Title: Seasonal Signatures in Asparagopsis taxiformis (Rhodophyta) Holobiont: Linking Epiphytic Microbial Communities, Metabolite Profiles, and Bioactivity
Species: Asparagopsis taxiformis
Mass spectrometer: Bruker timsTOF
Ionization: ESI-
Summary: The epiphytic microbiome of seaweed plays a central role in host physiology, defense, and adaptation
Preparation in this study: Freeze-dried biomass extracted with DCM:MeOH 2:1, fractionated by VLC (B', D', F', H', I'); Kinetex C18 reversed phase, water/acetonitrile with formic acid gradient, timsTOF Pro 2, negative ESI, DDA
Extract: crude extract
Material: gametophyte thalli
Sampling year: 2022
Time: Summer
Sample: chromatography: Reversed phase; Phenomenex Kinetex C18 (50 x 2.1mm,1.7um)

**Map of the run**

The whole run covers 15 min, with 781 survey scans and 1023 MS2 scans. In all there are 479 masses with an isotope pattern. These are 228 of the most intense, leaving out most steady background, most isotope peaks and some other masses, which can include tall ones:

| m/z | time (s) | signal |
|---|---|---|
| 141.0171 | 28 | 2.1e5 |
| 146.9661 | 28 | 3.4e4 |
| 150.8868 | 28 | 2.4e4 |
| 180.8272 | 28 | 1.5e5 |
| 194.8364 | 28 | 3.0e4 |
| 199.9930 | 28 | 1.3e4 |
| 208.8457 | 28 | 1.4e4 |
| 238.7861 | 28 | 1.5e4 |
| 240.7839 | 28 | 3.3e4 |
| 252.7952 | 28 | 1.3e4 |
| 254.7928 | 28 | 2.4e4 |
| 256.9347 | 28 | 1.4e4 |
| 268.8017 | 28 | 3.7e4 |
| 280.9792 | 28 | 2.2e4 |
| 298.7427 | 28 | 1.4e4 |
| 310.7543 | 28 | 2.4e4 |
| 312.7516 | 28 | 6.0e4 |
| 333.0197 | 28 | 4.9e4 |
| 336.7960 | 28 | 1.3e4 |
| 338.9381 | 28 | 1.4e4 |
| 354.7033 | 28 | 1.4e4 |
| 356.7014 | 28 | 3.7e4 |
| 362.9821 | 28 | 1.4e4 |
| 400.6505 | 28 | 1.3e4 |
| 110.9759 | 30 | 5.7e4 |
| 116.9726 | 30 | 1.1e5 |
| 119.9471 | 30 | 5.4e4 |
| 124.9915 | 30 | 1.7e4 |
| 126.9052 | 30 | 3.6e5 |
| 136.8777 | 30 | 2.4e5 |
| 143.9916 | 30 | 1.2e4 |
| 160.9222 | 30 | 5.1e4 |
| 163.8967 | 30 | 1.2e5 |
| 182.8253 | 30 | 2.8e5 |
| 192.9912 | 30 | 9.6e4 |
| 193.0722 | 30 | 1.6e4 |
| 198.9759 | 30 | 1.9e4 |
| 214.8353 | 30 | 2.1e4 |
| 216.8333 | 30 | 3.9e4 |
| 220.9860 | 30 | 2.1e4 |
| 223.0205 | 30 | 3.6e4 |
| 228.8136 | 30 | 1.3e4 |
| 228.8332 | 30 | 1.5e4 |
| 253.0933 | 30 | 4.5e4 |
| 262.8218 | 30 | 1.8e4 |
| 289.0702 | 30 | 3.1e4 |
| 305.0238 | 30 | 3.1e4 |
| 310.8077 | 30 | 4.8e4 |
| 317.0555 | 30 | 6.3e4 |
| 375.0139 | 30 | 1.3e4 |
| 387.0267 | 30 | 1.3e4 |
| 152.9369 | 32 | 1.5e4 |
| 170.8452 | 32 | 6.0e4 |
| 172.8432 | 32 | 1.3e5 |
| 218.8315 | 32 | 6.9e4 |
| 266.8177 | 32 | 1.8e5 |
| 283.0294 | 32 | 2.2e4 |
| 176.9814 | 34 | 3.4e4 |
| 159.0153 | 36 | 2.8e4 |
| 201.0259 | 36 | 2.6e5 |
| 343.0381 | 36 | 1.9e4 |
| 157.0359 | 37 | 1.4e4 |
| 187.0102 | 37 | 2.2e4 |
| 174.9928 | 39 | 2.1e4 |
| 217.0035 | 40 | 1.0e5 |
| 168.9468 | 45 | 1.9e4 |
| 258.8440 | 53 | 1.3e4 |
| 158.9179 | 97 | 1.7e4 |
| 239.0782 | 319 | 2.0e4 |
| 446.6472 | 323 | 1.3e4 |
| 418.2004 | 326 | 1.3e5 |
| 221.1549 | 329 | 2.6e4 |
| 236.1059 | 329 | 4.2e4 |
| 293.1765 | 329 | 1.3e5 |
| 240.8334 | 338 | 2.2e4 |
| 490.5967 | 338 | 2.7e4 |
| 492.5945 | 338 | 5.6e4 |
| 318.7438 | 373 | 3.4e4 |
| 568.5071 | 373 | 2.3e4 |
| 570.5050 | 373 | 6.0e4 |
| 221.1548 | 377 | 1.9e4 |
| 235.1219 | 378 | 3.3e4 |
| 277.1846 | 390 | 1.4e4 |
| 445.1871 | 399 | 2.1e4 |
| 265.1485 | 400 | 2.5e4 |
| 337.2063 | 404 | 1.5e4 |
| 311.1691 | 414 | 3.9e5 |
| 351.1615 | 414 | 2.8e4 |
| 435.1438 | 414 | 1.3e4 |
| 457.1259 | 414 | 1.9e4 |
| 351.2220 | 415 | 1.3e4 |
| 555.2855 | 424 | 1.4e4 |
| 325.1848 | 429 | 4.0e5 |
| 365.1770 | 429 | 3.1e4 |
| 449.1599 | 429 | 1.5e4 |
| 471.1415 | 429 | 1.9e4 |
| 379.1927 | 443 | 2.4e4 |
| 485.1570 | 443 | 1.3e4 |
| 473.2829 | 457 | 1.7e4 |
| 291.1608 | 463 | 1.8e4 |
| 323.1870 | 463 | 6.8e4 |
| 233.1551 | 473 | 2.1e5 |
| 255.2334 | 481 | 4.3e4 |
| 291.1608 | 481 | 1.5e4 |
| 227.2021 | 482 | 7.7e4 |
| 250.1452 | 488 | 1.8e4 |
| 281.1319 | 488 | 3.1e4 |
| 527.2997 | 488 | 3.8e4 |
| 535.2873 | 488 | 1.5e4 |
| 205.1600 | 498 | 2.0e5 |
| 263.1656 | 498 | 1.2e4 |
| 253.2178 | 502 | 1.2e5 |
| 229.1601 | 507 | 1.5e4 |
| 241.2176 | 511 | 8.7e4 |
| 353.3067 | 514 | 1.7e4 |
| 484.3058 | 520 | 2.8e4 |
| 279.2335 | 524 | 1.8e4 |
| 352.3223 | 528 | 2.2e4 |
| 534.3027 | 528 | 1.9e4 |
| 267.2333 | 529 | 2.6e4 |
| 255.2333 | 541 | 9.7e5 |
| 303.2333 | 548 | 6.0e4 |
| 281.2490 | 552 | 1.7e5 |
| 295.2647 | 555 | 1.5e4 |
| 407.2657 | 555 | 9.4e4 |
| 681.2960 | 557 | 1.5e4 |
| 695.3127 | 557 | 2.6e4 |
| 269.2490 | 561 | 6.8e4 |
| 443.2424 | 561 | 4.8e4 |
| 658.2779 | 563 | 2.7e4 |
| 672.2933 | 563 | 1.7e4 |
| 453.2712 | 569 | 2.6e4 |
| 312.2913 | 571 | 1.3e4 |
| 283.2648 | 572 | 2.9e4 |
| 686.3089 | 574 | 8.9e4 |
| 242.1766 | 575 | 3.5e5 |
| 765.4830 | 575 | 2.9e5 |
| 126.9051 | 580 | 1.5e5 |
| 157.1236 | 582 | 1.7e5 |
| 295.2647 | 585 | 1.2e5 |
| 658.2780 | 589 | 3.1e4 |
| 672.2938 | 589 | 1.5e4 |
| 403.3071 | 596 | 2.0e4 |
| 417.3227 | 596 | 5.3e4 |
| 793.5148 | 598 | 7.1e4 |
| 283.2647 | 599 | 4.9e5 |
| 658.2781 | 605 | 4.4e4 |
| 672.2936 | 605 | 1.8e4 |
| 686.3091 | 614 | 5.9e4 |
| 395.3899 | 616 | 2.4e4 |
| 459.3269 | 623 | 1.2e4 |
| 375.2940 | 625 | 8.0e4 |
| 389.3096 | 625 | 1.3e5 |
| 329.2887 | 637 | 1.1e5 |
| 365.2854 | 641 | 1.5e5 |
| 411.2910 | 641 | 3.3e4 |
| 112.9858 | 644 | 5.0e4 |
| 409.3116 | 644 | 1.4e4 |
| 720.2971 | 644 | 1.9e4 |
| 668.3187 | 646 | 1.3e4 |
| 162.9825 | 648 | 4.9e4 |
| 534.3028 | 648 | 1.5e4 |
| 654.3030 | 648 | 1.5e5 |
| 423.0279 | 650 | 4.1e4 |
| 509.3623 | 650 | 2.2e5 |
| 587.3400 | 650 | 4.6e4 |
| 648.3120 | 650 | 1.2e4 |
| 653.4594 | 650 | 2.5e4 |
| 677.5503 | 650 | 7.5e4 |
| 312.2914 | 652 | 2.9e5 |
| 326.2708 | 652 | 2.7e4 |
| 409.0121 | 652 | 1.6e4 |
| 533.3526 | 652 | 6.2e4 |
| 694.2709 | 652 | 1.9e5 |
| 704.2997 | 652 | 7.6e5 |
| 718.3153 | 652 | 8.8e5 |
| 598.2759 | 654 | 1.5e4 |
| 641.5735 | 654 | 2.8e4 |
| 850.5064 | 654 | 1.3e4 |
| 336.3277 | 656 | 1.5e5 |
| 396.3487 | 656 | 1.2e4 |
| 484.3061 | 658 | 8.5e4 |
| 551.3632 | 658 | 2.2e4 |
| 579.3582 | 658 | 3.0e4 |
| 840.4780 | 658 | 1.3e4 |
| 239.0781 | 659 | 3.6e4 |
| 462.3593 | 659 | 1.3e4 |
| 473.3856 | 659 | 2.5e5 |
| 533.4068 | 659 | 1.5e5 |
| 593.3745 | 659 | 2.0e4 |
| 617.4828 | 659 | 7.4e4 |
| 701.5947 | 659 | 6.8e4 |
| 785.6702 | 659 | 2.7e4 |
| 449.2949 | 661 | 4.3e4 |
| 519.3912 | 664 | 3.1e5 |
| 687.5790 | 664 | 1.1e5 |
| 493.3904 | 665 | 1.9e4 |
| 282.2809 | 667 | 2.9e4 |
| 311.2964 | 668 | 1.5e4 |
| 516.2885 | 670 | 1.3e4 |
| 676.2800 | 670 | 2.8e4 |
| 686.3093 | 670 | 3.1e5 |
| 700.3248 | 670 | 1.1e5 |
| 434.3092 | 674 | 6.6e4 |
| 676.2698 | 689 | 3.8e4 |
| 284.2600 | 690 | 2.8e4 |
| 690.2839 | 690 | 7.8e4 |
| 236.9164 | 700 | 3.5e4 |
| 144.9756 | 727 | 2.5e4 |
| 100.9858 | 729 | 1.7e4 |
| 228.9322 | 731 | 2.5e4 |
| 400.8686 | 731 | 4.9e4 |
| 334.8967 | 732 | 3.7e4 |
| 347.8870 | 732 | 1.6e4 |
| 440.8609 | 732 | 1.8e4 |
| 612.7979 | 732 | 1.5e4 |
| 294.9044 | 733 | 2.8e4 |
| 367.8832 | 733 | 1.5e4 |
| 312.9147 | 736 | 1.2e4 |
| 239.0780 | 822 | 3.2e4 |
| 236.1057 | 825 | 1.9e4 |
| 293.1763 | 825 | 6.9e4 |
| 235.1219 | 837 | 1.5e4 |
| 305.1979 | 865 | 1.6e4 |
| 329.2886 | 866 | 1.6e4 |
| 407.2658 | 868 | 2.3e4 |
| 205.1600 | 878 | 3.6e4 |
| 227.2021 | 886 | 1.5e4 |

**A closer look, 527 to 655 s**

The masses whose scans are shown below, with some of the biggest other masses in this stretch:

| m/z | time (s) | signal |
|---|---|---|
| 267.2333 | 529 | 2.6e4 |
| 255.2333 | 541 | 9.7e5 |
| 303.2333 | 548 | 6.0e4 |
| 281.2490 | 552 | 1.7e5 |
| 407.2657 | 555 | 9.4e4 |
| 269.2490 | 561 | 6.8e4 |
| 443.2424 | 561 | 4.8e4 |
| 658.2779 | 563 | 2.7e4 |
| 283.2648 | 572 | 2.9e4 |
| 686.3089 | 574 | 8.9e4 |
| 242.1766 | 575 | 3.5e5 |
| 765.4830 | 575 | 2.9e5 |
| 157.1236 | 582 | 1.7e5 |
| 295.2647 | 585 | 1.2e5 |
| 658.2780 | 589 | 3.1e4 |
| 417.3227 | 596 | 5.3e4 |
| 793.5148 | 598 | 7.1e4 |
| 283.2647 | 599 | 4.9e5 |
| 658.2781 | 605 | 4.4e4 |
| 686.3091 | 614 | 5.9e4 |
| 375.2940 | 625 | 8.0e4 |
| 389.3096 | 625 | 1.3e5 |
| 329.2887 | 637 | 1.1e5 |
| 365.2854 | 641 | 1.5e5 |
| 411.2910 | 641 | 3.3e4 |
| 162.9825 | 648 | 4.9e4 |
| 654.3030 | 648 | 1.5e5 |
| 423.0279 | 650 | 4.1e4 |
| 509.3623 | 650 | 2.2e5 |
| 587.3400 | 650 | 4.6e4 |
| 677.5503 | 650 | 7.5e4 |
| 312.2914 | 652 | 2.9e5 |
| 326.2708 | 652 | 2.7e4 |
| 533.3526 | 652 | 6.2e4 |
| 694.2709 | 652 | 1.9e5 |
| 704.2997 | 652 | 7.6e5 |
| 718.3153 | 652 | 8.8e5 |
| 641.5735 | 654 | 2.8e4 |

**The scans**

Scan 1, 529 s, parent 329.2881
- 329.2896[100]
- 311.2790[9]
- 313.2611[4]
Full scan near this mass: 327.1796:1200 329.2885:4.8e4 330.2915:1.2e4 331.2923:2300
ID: Best ion formula, uncertain: C20H41OS-. This scan alone may not settle the call.
Peaks: 311.2790: C20H39S- (loss of H2O); 329.2896: precursor

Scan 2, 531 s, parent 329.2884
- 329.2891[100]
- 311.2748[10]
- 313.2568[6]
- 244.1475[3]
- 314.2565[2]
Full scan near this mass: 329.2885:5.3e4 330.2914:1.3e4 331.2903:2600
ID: Best ion formula, uncertain: C20H41OS-. This scan alone may not settle the call.

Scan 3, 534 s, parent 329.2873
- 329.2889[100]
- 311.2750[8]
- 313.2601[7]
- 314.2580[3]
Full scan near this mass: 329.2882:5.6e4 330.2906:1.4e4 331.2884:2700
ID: Best ion formula, uncertain: C20H41OS-. This scan alone may not settle the call.

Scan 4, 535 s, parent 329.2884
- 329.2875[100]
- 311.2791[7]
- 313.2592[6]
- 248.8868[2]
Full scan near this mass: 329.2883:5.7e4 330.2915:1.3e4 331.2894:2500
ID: Best ion formula, uncertain: C20H41OS-. This scan alone may not settle the call.

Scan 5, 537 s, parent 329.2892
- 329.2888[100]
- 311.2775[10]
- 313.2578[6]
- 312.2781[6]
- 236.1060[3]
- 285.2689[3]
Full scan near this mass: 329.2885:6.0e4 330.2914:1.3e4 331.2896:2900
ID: Best ion formula, uncertain: C20H41OS-. This scan alone may not settle the call.
Peaks: 311.2775: C20H39S- (loss of H2O); 313.2578: C19H37OS- (loss of CH4); 329.2888: precursor

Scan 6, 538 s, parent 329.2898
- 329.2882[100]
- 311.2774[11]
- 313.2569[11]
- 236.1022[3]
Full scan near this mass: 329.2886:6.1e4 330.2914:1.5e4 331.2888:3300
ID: Best ion formula, uncertain: C20H41OS-. This scan alone may not settle the call.
Peaks: 311.2774: C20H39S- (loss of H2O); 313.2569: C19H37OS- (loss of CH4); 329.2882: precursor

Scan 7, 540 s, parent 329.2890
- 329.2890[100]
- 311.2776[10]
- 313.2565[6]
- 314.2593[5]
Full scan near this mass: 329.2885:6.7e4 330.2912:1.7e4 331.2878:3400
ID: Best ion formula, uncertain: C20H41OS-. This scan alone may not settle the call.
Peaks: 311.2776: C20H39S- (loss of H2O); 313.2565: C19H37OS- (loss of CH4); 329.2890: precursor

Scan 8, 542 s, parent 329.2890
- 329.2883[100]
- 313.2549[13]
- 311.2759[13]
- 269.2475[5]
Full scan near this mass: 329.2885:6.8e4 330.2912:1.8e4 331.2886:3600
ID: Best ion formula, uncertain: C20H41OS-. This scan alone may not settle the call.

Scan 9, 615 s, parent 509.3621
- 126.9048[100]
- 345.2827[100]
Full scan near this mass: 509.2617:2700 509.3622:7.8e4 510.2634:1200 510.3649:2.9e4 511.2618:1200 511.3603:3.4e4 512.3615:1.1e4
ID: Best ion formula, uncertain: C27H54ClO6-. This ion alone may not settle the call. Some main peaks are unassigned, so the spectrum may be mixed.

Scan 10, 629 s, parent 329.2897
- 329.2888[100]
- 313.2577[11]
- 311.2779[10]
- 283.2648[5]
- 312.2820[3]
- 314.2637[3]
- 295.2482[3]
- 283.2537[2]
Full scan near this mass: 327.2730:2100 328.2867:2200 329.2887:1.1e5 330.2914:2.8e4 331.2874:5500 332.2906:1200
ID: Best ion formula, uncertain: C20H41OS-. This scan alone may not settle the call.
Peaks: 311.2779: C20H39S- (loss of H2O); 313.2577: C19H37OS- (loss of CH4); 329.2888: precursor

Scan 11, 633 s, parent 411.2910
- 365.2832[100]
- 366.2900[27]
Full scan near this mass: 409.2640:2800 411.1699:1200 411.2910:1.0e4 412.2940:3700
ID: The ion is C27H39O3-. This scan alone may not settle the call.

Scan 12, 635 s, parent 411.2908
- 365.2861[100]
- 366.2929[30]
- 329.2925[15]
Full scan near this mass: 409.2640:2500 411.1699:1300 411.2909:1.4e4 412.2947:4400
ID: The ion is C27H39O3-. This scan alone may not settle the call.
Peaks: 365.2861: C26H37O- (loss of CH2O2); 366.2929: C26H38O-•

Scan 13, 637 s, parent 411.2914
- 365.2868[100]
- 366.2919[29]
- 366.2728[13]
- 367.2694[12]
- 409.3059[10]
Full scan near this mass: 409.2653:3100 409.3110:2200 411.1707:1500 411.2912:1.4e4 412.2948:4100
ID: The ion is C27H39O3-.

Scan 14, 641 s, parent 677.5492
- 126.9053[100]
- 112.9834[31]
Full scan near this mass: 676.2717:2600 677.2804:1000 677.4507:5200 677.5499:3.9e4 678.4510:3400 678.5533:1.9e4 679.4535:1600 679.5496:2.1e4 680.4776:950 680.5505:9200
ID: Reads as inorganic or metal-containing ion. This scan alone may not settle the call.

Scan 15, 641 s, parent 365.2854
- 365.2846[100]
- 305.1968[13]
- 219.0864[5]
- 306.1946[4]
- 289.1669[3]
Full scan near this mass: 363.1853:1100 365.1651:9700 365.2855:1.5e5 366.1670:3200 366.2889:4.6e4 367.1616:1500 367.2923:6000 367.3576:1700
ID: Best ion formula, uncertain: C26H37O-. This ion alone may not settle the call.

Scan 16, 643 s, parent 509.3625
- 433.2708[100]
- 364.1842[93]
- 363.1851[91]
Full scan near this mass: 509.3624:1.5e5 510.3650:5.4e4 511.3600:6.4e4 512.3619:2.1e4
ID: Best ion formula, uncertain: C33H49O4-. This scan alone may not settle the call. Some main peaks are unassigned, so the spectrum may be mixed.

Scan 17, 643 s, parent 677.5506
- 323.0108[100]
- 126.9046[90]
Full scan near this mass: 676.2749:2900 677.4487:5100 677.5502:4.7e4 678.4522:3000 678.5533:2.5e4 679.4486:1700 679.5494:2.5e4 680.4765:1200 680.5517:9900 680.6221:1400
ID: Reads as inorganic or metal-containing ion. This scan alone may not settle the call.

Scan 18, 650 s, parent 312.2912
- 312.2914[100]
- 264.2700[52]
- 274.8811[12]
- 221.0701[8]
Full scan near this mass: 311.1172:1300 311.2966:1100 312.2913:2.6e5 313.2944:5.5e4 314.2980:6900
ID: Best ion formula, uncertain: C19H38NO2-.
Peaks: 264.2700: C18H34N- (loss of CH4O2); 312.2914: precursor

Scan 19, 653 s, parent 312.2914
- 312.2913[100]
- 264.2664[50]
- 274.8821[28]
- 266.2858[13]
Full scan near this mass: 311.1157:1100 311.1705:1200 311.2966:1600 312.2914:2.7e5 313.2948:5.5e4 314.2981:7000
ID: The ion is C19H38NO2-. This scan alone may not settle the call.

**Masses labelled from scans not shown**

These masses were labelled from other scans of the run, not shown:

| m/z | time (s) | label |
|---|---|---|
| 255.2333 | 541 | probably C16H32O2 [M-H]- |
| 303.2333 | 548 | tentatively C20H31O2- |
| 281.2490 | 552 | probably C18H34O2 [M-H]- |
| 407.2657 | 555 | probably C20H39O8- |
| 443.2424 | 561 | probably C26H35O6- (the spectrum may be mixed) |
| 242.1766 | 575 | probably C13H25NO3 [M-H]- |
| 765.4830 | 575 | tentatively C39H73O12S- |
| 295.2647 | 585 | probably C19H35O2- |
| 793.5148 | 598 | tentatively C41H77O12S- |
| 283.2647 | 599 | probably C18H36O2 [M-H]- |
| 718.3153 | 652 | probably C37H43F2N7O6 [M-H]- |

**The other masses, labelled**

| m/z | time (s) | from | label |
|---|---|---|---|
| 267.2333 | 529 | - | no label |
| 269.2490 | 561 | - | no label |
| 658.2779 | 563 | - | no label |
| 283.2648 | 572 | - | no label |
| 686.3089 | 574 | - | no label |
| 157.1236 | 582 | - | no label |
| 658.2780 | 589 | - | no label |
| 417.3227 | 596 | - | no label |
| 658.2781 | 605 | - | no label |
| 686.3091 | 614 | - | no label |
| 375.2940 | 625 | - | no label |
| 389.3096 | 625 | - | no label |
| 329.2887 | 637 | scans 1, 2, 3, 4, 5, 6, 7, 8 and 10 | tentatively C20H41OS- |
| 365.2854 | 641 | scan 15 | tentatively C26H37O- |
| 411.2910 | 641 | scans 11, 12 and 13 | probably C27H39O3- |
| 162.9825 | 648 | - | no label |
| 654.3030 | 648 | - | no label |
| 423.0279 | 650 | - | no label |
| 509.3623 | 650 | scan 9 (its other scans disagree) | tentatively C27H54ClO6- (the spectrum may be mixed) |
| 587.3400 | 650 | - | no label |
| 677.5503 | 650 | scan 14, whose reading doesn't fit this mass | no label |
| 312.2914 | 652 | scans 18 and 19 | tentatively C19H38NO2- |
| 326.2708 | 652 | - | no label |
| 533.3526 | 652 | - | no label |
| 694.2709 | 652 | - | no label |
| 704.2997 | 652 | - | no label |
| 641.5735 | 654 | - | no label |